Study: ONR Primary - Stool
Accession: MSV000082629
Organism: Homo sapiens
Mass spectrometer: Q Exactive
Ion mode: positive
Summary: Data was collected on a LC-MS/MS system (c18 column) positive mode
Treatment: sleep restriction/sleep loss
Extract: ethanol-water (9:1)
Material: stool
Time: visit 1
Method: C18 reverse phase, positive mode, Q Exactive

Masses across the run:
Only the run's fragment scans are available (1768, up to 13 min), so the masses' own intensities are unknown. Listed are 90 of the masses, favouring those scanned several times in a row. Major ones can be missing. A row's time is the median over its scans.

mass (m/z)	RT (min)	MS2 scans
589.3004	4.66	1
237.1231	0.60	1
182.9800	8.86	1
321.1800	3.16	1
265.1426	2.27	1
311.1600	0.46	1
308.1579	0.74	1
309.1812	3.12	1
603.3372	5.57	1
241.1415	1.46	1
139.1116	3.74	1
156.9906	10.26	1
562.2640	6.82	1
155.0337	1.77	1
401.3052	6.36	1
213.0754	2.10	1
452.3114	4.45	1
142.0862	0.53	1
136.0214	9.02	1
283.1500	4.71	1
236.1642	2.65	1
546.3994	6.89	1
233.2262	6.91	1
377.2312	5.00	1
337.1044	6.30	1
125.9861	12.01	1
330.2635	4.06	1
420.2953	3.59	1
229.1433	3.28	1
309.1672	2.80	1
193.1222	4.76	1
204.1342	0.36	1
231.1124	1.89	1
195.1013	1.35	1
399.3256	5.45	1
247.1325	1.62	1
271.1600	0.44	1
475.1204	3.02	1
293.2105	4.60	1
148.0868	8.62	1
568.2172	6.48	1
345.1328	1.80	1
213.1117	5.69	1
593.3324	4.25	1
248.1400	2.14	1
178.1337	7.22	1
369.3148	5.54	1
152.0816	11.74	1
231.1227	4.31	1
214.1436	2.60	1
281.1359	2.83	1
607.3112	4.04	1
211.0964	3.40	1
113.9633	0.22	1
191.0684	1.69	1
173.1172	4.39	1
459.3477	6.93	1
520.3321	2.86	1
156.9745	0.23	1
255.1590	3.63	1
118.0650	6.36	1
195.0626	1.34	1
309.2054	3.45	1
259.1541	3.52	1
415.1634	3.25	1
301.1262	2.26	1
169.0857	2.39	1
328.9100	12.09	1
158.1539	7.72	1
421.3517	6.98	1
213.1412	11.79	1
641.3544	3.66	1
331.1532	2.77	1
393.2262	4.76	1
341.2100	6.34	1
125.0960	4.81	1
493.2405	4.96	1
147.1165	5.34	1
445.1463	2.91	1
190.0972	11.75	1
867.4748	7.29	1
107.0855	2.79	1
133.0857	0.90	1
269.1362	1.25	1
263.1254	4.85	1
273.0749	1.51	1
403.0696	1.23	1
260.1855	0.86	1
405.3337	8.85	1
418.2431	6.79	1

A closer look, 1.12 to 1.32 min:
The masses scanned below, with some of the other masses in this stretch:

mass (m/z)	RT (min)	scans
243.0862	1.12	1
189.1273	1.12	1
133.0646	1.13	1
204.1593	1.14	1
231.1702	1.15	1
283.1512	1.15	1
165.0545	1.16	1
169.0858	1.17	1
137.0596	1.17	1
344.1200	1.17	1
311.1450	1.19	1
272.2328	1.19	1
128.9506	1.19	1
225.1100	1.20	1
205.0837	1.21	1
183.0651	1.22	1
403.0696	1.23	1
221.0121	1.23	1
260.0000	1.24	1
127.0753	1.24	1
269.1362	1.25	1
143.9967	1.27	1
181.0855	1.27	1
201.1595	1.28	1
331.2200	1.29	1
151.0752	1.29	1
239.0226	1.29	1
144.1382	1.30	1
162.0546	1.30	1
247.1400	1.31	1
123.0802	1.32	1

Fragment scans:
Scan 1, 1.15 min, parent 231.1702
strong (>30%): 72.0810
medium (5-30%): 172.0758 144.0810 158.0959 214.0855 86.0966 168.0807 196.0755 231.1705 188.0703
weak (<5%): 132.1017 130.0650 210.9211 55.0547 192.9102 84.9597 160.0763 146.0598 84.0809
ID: C11H23N2O3+; most likely C11H22N2O3 as [M+H]+. No structure assigned. Estimated probability 0.96.
Structure candidates for C11H22N2O3 [M+H]+, most likely first: Valylleucine, CC(C)CC(NC(=O)C(N)C(C)C)C(=O)O 0.18; ValylIsoleucine, CCC(C)C(NC(=O)C(N)C(C)C)C(=O)O 0.06; other 0.76

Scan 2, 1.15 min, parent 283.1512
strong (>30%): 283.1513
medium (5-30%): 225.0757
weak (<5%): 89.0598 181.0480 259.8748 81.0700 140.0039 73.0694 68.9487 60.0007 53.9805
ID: Fragments with one fitting formula: 89.0598 C4H9O2+, 81.0700 C6H9+. Commonly read as 89.0598 (polyethylene glycol unit), though other structures fit.

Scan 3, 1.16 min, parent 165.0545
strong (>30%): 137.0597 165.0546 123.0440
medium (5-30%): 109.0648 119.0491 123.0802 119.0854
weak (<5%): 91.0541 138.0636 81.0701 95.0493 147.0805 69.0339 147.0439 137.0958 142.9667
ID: Composition C9H9O3+; not identified further. Estimated probability 1.00.

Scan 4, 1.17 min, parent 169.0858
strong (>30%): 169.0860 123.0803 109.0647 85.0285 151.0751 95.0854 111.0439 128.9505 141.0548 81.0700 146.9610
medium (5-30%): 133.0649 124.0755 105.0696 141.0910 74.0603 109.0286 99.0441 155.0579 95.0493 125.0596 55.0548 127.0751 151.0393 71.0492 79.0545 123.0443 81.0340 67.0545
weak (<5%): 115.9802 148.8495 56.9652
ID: Mass differences fit H2O to 151.0751, CH2O2 to 123.0803, C2H4O2 to 109.0647, C2H2O3 to 95.0854. C9H13O3+; most likely C9H12O3 as [M+H]+. No structure assigned. Estimated probability 0.85.
Structure candidates for C9H12O3 [M+H]+, most likely first: Epoxyoxophorone, CC1(C)CC(=O)C2OC2(C)C1=O 0.41; other 0.59

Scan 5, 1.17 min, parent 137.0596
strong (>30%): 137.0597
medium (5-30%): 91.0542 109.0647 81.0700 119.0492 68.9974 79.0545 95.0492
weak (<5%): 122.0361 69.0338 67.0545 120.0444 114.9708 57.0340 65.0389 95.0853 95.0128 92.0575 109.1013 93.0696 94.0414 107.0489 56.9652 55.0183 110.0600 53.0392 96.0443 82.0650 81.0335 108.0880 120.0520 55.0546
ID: Composition C8H9O2+; not identified further. Estimated probability 1.00.

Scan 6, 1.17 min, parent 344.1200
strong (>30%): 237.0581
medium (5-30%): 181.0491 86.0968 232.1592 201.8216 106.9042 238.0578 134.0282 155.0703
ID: Fragments with one fitting formula: 155.0703 C8H11O3+, 86.0968 C5H12N+.

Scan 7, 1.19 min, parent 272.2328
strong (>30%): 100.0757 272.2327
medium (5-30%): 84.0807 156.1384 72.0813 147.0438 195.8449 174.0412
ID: C14H30N3O2+; most likely C14H29N3O2 as [M+H]+. No structure assigned. Estimated probability 0.79.
Structure candidates for C14H29N3O2 [M+H]+, most likely first: CCCCC(=O)NCCCCNCCCNC(C)=O (in silico) 0.17; CCC(C)C(=O)NCCCCNCCCNC(C)=O (in silico) 0.03; other 0.80

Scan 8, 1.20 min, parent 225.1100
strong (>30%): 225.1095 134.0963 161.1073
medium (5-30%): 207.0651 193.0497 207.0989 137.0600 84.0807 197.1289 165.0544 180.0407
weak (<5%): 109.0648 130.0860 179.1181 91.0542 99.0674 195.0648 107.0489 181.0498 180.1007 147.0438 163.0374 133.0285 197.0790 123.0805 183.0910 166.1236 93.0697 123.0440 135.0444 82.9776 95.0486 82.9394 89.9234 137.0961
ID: Mass differences fit H2O to 207.0989. Fragments with one fitting formula: 161.1073 C10H13N2+, 134.0963 C9H12N+, 130.0860 C6H12NO2+, 84.0807 C5H10N+. Commonly read as 84.0807 (lysine or pipecolate immonium), though other structures fit.

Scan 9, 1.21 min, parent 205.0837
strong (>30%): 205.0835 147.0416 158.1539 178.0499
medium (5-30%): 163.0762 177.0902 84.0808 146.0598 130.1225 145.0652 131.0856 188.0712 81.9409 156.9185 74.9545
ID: Mass differences fit CO to 177.0902. Best ion formula, uncertain: C10H14NaO3+. A better scan would help confirm this.

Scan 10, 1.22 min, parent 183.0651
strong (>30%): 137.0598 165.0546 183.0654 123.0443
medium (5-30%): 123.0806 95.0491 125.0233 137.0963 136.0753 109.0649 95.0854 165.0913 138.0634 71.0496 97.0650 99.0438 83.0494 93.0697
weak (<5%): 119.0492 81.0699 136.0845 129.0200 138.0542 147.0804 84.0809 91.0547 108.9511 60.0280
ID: Mass differences fit H2O to 165.0546, CH2O2 to 137.0598, C2H4O2 to 123.0443. [M+H]+ of C9H10O4; best candidate, uncertain: 3,5-Dihydroxyphenylpropionoic acid, O=C(O)CCc1cc(O)cc(O)c1. Estimated probability 0.57.
Structure candidates for C9H10O4 [M+H]+, most likely first: 3,5-Dihydroxyphenylpropionoic acid, O=C(O)CCc1cc(O)cc(O)c1 0.57; other 0.43

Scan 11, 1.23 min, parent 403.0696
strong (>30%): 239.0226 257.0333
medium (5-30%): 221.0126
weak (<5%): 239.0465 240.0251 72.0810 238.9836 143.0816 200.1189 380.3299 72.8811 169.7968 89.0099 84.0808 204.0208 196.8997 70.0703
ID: Tentative formulas, best first: C17H15N4O6S+, score 0.19.

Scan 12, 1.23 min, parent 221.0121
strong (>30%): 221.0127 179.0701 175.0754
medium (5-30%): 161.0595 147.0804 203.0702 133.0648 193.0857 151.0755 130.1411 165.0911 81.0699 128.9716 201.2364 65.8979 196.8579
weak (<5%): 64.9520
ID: Fragments with one fitting formula: 81.0699 C6H9+.

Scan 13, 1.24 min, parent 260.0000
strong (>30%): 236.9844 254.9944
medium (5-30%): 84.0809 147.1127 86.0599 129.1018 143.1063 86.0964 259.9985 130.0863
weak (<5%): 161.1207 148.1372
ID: No confident match or formula.

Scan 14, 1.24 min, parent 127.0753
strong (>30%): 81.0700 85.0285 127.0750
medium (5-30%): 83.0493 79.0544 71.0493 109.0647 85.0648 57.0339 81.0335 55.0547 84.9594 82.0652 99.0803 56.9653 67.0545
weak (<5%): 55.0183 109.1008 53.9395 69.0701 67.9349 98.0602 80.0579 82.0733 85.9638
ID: C7H11O2+; most likely C7H10O2 as [M+H]+. No structure assigned. Estimated probability 0.77.
Structure candidates for C7H10O2 [M+H]+, most likely first: 2-oxohept-3-enal, CCCC=CC(=O)C=O 0.04; 5-propylfuran-3-one, CCCC1=CC(=O)CO1 0.04; 2-propylbut-2-enedial, CCCC(C=O)=CC=O 0.04; 4-oxohept-2-enal, CCCC(=O)C=CC=O 0.04; other 0.84

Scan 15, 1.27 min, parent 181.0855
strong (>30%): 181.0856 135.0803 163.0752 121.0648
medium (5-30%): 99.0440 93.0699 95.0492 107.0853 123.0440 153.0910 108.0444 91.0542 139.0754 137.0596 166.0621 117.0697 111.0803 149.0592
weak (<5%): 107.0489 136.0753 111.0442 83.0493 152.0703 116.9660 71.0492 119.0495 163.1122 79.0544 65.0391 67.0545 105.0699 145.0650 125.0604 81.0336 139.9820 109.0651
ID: Composition C10H13O3+; not identified further. Estimated probability 1.00.

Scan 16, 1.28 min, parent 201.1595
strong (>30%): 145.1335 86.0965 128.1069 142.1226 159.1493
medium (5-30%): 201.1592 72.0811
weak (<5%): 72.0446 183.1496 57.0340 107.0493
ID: Level 2: C10H20N2O2 | [M+H]+ | CCC(=O)NCCCCCNC(C)=O

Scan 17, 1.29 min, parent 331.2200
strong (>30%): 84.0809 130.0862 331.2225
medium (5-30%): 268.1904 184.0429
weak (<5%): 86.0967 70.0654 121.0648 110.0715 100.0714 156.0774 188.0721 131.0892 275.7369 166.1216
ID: Fragments with one fitting formula: 130.0862 C6H12NO2+, 84.0809 C5H10N+. Commonly read as 84.0809 (lysine or pipecolate immonium), though other structures fit.

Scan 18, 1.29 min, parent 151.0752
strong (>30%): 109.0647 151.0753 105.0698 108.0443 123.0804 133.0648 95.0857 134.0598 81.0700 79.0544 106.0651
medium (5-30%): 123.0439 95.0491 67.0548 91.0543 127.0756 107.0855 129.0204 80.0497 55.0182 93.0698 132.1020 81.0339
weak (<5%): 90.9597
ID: Composition C9H11O2+; not identified further. Estimated probability 1.00.

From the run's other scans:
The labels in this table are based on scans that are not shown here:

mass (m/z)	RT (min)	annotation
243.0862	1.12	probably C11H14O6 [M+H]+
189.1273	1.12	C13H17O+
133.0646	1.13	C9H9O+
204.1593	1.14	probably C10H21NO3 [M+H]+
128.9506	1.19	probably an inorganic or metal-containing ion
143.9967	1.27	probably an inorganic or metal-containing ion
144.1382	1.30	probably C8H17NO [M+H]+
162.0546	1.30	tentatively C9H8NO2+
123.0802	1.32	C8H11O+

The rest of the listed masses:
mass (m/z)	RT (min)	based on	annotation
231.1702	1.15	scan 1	probably C11H22N2O3 [M+H]+
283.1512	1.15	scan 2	unlabelled
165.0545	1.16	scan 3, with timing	probably [M+H-H2O]+ of the molecule that gives 183.0651 (tentatively 3,5-Dihydroxyphenylpropionoic acid)
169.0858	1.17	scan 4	probably C9H12O3 [M+H]+
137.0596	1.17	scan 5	C8H9O2+
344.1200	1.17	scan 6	unlabelled
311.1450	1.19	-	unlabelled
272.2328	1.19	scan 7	probably C14H29N3O2 [M+H]+
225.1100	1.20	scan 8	unlabelled
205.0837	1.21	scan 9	tentatively C10H14NaO3+
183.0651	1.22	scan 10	tentatively 3,5-Dihydroxyphenylpropionoic acid, C9H10O4 [M+H]+
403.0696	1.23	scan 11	unlabelled
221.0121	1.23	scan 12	unlabelled
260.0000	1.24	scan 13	unlabelled
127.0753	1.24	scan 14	probably C7H10O2 [M+H]+
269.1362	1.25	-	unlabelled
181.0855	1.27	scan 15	C10H13O3+
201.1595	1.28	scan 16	putatively CCC(=O)NCCCCCNC(C)=O, C10H20N2O2 [M+H]+
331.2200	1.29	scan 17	unlabelled
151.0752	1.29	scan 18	C9H11O2+
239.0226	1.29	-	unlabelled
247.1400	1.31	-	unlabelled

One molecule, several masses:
- At 1.22 min, 2 masses probably come from one molecule, tentatively 3,5-Dihydroxyphenylpropionoic acid (C9H10O4): 183.0651 [M+H]+ and 165.0545 [M+H-H2O]+.